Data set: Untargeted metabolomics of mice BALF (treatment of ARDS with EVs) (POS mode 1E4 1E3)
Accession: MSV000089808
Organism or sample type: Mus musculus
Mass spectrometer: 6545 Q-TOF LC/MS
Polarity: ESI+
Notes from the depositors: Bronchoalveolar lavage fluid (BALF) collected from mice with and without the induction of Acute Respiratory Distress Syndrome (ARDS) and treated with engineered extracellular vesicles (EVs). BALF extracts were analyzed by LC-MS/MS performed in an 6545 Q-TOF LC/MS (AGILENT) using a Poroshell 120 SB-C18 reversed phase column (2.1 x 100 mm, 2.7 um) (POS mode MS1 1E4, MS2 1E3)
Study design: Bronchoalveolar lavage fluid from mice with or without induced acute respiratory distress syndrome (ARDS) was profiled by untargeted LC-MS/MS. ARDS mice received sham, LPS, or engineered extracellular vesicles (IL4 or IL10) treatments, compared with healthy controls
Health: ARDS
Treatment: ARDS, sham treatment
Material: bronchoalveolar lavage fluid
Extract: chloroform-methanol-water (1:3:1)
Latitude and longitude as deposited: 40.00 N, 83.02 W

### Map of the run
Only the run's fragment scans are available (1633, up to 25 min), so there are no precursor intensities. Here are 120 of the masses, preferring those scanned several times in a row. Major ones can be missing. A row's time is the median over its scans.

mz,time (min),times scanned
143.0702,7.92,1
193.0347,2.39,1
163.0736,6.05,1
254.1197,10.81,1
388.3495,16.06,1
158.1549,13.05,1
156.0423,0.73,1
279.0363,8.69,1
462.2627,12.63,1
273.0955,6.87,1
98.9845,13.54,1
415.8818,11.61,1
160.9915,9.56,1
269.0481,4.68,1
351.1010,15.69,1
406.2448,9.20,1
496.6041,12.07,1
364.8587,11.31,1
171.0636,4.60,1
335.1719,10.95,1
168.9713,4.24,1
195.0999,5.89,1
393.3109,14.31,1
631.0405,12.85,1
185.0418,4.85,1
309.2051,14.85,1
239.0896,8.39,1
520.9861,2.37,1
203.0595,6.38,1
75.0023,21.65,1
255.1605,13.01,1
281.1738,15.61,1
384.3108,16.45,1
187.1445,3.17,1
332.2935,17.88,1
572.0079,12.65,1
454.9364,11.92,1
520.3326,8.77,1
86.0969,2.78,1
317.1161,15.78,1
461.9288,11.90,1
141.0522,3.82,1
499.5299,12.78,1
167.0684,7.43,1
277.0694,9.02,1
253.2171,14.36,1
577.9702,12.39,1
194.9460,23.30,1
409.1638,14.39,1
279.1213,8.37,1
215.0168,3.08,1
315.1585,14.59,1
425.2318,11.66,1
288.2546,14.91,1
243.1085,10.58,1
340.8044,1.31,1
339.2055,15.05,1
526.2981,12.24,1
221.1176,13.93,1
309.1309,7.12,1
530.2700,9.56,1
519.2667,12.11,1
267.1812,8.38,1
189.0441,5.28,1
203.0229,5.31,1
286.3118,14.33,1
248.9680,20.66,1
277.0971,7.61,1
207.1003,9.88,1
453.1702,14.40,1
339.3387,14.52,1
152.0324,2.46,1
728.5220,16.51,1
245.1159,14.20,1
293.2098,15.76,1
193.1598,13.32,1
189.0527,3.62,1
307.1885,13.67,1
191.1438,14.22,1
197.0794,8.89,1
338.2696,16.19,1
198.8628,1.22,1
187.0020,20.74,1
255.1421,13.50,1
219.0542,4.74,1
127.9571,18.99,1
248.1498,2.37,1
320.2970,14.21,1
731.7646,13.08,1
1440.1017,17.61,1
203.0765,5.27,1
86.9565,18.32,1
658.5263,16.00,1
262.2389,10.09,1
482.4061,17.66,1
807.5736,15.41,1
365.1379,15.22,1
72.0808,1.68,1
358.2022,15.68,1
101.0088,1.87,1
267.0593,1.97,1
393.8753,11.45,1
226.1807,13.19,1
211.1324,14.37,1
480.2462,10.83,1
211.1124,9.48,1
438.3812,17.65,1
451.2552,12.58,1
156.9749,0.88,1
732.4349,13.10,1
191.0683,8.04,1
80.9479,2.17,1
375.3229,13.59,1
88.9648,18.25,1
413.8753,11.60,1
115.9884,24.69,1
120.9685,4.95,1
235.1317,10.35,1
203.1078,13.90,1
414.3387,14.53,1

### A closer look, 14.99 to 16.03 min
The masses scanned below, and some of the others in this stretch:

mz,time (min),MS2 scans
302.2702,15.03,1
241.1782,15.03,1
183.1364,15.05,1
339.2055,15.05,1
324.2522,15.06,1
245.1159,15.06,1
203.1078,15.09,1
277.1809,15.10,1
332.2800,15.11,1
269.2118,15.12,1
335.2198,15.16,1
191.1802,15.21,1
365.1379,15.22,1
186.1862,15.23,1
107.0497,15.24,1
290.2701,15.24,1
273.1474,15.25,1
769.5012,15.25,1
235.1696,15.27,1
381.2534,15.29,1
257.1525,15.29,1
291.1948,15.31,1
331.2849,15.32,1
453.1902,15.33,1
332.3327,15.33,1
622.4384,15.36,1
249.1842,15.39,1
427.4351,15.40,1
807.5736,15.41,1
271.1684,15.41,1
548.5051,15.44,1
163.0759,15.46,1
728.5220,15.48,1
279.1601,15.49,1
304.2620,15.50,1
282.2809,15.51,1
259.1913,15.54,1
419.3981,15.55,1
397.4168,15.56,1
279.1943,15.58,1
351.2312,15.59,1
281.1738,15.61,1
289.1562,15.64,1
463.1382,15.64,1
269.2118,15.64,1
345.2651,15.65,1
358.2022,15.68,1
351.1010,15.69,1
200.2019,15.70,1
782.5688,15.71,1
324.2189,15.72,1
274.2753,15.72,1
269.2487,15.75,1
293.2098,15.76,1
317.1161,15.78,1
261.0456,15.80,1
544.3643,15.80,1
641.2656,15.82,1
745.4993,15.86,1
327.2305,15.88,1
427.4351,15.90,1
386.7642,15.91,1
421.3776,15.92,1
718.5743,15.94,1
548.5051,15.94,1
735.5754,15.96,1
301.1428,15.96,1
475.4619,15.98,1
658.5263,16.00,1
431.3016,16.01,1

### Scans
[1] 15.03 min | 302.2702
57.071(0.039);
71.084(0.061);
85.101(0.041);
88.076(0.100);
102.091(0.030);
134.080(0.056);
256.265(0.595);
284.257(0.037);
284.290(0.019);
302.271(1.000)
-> C17H36NO3+; most likely C17H35NO3 as [M+H]+. No structure assigned. This scan alone may not settle the call. (p = 0.78).
Fragment ions: m/z 85.101 C6H13+ | m/z 88.076 C4H10NO+ | m/z 102.091 C5H12NO+ | m/z 256.265 C16H34NO+ | m/z 284.257 C17H34NO2+ | m/z 302.271 C17H36NO3+ (precursor)

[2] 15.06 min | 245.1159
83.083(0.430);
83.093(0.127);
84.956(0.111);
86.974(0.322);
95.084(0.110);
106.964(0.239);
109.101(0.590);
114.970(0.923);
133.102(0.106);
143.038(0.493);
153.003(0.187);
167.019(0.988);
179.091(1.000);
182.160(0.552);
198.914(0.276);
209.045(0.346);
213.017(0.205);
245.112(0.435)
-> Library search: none. No formula scored well.

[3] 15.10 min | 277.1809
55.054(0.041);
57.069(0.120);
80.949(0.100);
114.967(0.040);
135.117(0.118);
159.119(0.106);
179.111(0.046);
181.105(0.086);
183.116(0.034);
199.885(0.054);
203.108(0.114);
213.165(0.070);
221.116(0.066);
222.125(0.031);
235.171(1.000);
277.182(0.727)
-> Best ion formula, uncertain: C17H25O3+. This scan alone may not settle the call.

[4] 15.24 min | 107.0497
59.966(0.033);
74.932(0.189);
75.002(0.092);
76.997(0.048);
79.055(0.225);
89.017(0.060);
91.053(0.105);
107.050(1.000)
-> Composition C7H7O+; not identified further.

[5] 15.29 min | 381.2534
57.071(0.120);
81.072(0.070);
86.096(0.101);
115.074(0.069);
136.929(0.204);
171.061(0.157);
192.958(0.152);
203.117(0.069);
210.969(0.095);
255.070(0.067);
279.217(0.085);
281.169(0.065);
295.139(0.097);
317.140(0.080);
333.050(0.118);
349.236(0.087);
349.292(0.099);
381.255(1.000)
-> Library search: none. No formula scored well.

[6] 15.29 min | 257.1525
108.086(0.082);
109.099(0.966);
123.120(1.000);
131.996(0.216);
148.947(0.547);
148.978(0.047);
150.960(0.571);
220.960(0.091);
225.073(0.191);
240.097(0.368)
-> Composition C15H22NaO2+; not identified further. This ion alone may not settle the call. Much of the strong signal is not assigned to this ion.

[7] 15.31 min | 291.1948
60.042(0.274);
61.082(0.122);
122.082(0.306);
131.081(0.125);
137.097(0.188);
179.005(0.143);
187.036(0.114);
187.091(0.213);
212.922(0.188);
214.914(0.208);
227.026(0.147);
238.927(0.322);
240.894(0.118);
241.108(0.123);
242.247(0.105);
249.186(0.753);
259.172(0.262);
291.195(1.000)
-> Best ion formula, uncertain: C16H28NaO3+. This ion alone may not settle the call. Much of the strong signal is not assigned to this ion.

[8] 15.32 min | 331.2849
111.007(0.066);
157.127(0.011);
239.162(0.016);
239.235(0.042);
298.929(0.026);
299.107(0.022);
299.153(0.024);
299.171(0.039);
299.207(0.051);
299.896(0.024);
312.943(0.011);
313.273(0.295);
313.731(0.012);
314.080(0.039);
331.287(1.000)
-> Likely the lipid MG 16:0 (C19H38O4, [M+H]+). (p = 0.76).
Fragment ions: m/z 313.273 C19H37O3+ | m/z 331.287 C19H39O4+ (precursor)

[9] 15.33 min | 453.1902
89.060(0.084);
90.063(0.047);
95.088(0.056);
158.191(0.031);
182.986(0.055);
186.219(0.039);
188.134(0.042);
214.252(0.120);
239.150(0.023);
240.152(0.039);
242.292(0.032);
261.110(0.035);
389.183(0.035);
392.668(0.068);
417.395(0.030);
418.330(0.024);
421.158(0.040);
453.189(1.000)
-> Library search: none. No formula scored well.

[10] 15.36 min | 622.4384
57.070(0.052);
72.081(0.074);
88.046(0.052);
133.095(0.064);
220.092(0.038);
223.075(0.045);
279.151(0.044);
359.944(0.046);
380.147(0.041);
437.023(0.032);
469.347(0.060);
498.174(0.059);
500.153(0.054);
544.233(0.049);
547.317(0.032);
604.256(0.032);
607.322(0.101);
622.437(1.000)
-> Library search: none. No formula scored well.

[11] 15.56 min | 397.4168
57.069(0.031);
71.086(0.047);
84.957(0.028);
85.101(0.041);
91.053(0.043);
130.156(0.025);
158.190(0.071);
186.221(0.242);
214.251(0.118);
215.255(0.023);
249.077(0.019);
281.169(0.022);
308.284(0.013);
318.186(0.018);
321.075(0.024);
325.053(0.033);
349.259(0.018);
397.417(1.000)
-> Best ion formula, uncertain: C25H53N2O+. This scan alone may not settle the call. (p = 0.80).
Fragment ions: m/z 71.086 C5H11+ | m/z 85.101 C6H13+ | m/z 158.190 C10H24N+ | m/z 186.221 C12H28N+ | m/z 397.417 C25H53N2O+ (precursor)
Structure candidates for C25H52N2O [M+H]+, most likely first: 1,3-didodecylurea, CCCCCCCCCCCCNC(=O)NCCCCCCCCCCCC, p=20% | 22-methyltricosylurea, CC(C)CCCCCCCCCCCCCCCCCCCCCNC(N)=O, p=10% | 1-decyl-3-tetradecylurea, CCCCCCCCCCCCCCNC(=O)NCCCCCCCCCC, p=4% | tetracosylurea, CCCCCCCCCCCCCCCCCCCCCCCCNC(N)=O, p=4% | other, p=62%

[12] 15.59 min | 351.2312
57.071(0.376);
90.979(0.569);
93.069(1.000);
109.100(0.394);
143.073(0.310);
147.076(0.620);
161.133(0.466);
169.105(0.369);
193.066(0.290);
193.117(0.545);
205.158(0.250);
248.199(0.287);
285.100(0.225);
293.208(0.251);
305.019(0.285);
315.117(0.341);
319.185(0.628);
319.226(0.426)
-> Composition C22H32NaO2+; not identified further. This ion alone may not settle the call.

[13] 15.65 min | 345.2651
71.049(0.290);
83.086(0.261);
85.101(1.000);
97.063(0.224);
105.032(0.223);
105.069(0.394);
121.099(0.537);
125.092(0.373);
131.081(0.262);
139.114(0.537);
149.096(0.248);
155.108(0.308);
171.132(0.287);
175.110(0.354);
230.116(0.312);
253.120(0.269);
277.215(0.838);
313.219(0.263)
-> Best ion formula, uncertain: C19H37O5+.

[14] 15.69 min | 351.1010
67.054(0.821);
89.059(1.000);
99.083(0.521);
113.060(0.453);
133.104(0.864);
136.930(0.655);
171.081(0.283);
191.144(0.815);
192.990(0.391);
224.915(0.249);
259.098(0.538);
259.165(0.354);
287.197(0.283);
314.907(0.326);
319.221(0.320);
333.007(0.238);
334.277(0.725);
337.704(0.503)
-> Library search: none. Tentative formulas, best first: C16H19N2O5S+, score 0.08.

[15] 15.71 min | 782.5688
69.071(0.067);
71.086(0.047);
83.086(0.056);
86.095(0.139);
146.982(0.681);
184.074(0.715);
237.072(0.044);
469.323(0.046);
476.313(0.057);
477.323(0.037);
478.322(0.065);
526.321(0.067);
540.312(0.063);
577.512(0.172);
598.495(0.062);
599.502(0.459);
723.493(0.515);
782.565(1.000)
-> Composition C42H82NNaO8P+; not identified further. (p = 0.97). Likely class: Glycerophospholipids.
Fragment ions: m/z 71.086 C5H11+ | m/z 83.086 C6H11+ | m/z 146.982 C2H5NaO4P+ | m/z 237.072 C10H14NaO5+ | m/z 723.493 C39H73NaO8P+ | m/z 782.565 C42H82NNaO8P+ (precursor)

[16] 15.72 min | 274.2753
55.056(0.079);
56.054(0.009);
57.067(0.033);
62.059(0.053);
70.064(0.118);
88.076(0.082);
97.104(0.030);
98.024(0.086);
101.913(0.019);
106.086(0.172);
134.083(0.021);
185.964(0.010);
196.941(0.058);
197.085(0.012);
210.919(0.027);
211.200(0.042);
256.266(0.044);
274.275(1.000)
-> C16H36NO2+; most likely C16H35NO2 as [M+H]+. No structure assigned.

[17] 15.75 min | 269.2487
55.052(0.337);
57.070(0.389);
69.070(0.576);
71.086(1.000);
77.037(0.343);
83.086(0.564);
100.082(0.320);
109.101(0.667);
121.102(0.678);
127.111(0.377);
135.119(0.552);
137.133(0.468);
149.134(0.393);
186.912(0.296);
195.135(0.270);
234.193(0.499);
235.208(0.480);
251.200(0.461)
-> Composition C17H33O2+; not identified further. Much of the strong signal is not assigned to this ion.

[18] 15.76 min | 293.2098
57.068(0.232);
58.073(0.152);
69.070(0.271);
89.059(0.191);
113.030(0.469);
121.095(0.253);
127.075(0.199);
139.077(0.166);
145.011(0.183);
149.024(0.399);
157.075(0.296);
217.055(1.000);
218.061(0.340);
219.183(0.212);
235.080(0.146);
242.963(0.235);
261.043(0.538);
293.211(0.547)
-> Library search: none. No formula scored well.

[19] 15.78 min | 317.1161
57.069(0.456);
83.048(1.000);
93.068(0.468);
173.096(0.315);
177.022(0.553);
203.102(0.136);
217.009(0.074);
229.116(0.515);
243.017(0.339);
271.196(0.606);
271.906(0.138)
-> Best ion formula, uncertain: C15H22ClO5+. This spectrum alone may not be enough to confirm it.

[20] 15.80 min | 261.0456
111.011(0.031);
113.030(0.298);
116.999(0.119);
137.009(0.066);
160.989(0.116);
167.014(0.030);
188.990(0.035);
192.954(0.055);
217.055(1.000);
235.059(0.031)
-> Likely calcium adduct ion: CaC12H13O4+. (p = 0.82)

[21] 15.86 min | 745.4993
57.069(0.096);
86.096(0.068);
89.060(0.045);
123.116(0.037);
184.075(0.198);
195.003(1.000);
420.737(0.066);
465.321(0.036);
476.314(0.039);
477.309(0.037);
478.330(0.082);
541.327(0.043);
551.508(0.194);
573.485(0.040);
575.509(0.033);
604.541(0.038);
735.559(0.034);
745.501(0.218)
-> Best ion formula, uncertain: C38H75NaO10P+.
Fragment ions: m/z 57.069 C4H9+ | m/z 195.003 C3H9NaO6P+ | m/z 541.327 C27H51NaO7P+ | m/z 745.501 C38H75NaO10P+ (precursor)

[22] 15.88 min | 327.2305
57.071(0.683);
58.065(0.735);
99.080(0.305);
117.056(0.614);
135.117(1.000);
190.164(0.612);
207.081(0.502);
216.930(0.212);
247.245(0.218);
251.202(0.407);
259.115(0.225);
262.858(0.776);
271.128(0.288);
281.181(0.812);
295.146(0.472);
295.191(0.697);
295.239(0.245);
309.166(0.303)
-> Composition C20H32NaO2+; not identified further. This ion alone may not settle the call. Much of the strong signal is not assigned to this ion.

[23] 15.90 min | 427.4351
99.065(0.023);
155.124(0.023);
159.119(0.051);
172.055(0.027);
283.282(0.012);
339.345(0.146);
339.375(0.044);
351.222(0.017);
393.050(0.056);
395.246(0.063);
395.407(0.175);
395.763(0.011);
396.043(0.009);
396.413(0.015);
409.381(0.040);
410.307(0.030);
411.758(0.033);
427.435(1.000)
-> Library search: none. No formula scored well. Neutral losses: CH4O to 395.407.

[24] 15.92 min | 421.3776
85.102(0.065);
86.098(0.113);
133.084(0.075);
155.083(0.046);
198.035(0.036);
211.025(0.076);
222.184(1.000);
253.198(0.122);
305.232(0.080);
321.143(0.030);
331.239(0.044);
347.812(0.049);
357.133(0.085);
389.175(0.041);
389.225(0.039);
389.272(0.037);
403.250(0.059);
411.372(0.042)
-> Best ion formula, uncertain: C24H50N2NaO2+. This ion alone may not settle the call. (p = 0.72).
Fragment ions: m/z 85.102 C6H13+ | m/z 222.184 C12H25NNaO+

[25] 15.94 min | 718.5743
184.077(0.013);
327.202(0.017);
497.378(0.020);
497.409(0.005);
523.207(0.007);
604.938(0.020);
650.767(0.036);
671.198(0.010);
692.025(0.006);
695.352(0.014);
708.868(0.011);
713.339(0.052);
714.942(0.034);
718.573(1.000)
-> Best ion formula, uncertain: C40H81NO7P+.

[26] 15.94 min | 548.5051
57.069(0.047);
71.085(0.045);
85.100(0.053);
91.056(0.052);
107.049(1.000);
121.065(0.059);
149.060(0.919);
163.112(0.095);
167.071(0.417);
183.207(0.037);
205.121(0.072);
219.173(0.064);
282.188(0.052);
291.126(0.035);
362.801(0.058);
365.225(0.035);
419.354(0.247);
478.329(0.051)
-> [M+NH4]+ of C35H62O3; a weak lead is Irganox 1076, CCCCCCCCCCCCCCCCCCOC(=O)CCc1cc(C(C)(C)C)c(O)c(C(C)(C)C)c1 or something close to it. (p = 0.64). Likely class: Fatty Acyls.
Fragment ions: m/z 57.069 C4H9+ | m/z 71.085 C5H11+ | m/z 107.049 C7H7O+ | m/z 121.065 C8H9O+ | m/z 149.060 C9H9O2+ | m/z 163.112 C11H15O+ | m/z 167.071 C9H11O3+ | m/z 205.121 C13H17O2+ | m/z 219.173 C15H23O+ | m/z 419.354 C27H47O3+

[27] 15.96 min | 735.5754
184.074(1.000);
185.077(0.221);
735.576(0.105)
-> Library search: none. Tentative formulas, best first: C39H79N2O10+, score 0.08.

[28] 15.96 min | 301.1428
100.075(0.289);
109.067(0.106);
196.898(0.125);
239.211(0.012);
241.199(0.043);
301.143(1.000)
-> Best ion formula, uncertain: C16H22NaO4+. This scan alone may not settle the call.

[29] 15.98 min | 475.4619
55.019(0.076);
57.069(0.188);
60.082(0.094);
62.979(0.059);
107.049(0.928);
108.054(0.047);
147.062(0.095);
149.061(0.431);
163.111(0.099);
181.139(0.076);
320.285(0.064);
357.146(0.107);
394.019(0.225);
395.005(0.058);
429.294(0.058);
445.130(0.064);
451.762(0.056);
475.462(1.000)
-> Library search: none. No formula scored well.

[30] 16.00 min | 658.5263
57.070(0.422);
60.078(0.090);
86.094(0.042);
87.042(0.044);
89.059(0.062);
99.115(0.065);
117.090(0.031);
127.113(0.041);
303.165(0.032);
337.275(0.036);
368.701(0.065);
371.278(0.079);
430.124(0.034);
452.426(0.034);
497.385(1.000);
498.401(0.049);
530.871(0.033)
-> Best ion formula, uncertain: C37H72NO8+. (p = 0.80). Likely class: Carboxylic acids and derivatives.
Fragment ions: m/z 57.070 C4H9+ | m/z 371.278 C21H39O5+ | m/z 497.385 C29H53O6+
Structure candidates for C37H68O8 [M+NH4]+, most likely first: CCCCC(CC)C(=O)OCC(COC(=O)C(CC)CCCC)(COC(=O)C(CC)CCCC)COC(=O)C(CC)CCCC, p=43% | [3-octanoyloxy-2,2-bis(octanoyloxymethyl)propyl] octanoate, CCCCCCCC(=O)OCC(COC(=O)CCCCCCC)(COC(=O)CCCCCCC)COC(=O)CCCCCCC, p=4% | CC(C)CCCCC(=O)OCC(COC(=O)CCCCC(C)C)(COC(=O)CCCCC(C)C)COC(=O)CCCCC(C)C, p=4% | other, p=49%

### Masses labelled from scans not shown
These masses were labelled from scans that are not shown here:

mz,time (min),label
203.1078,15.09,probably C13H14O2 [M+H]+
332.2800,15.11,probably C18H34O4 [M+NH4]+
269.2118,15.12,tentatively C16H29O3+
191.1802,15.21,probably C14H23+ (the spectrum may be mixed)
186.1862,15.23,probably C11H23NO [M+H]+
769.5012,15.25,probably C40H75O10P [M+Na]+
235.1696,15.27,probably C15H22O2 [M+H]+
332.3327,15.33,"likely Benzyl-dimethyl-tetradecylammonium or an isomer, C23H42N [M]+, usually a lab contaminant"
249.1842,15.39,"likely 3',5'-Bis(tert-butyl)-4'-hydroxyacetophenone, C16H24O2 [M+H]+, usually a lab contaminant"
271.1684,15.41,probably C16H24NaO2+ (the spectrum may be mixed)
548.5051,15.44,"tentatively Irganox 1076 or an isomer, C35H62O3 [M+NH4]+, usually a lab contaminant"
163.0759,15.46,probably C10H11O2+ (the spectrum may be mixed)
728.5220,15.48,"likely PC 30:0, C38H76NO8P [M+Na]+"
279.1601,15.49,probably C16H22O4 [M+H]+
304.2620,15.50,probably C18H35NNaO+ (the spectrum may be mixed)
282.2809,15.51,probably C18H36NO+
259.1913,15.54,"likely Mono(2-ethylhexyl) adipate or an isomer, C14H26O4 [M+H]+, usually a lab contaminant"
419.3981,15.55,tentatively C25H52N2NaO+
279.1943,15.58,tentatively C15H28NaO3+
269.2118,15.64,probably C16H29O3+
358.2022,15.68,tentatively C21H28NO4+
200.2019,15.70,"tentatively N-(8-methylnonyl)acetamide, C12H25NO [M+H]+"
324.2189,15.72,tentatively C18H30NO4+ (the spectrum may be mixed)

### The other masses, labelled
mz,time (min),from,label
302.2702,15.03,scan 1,probably C17H35NO3 [M+H]+
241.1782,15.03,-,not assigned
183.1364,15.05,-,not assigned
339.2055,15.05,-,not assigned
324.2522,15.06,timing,probably [M+Na]+ of the molecule that gives 302.2702 (C17H35NO3)
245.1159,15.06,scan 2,not assigned
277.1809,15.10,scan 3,tentatively C17H25O3+
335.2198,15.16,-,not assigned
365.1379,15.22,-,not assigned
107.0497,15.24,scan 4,probably C7H7O+
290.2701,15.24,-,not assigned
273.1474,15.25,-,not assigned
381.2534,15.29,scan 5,not assigned
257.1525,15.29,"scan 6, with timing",probably [M+Na]+ of the molecule that gives 235.1696 (C15H22O2)
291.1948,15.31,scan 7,tentatively C16H28NaO3+ (the spectrum may be mixed)
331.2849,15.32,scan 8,"likely MG 16:0, C19H38O4 [M+H]+"
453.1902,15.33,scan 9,not assigned
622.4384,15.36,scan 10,not assigned
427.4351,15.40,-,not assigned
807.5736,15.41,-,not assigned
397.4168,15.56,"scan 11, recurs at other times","tentatively C25H53N2O+ (perhaps background, or a peak's tail)"
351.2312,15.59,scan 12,probably C22H32NaO2+
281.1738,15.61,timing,"probably [M+Na]+ of the molecule that gives 259.1913 (likely Mono(2-ethylhexyl) adipate or an isomer), usually a lab contaminant"
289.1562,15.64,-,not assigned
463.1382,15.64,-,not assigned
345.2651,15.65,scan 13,tentatively C19H37O5+
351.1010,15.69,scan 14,not assigned
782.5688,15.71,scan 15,C42H82NNaO8P+
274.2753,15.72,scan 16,probably C16H35NO2 [M+H]+
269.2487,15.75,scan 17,probably C17H33O2+ (the spectrum may be mixed)
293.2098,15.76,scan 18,not assigned
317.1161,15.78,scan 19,tentatively C15H22ClO5+
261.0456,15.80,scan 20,probably a calcium adduct ion
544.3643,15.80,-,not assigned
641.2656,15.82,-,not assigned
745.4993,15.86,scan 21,tentatively C38H75NaO10P+
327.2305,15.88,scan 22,probably C20H32NaO2+ (the spectrum may be mixed)
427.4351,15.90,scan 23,not assigned
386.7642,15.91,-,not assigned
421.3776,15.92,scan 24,tentatively C24H50N2NaO2+
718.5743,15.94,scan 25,tentatively C40H81NO7P+
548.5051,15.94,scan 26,"tentatively Irganox 1076 or an isomer, C35H62O3 [M+NH4]+, usually a lab contaminant"
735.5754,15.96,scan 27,not assigned
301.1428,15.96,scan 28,tentatively C16H22NaO4+
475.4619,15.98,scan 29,not assigned
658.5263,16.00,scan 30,tentatively C37H72NO8+
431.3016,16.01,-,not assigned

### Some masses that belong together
- At 15.03 min, 2 masses probably come from one molecule, C17H35NO3: 302.2702 [M+H]+ and 324.2522 [M+Na]+.
- At 15.27 min, 2 masses probably come from one molecule, C15H22O2: 235.1696 [M+H]+ and 257.1525 [M+Na]+.
- At 15.54 min, 2 masses probably come from one molecule, likely Mono(2-ethylhexyl) adipate or an isomer (C14H26O4), usually a lab contaminant: 259.1913 [M+H]+ and 281.1738 [M+Na]+.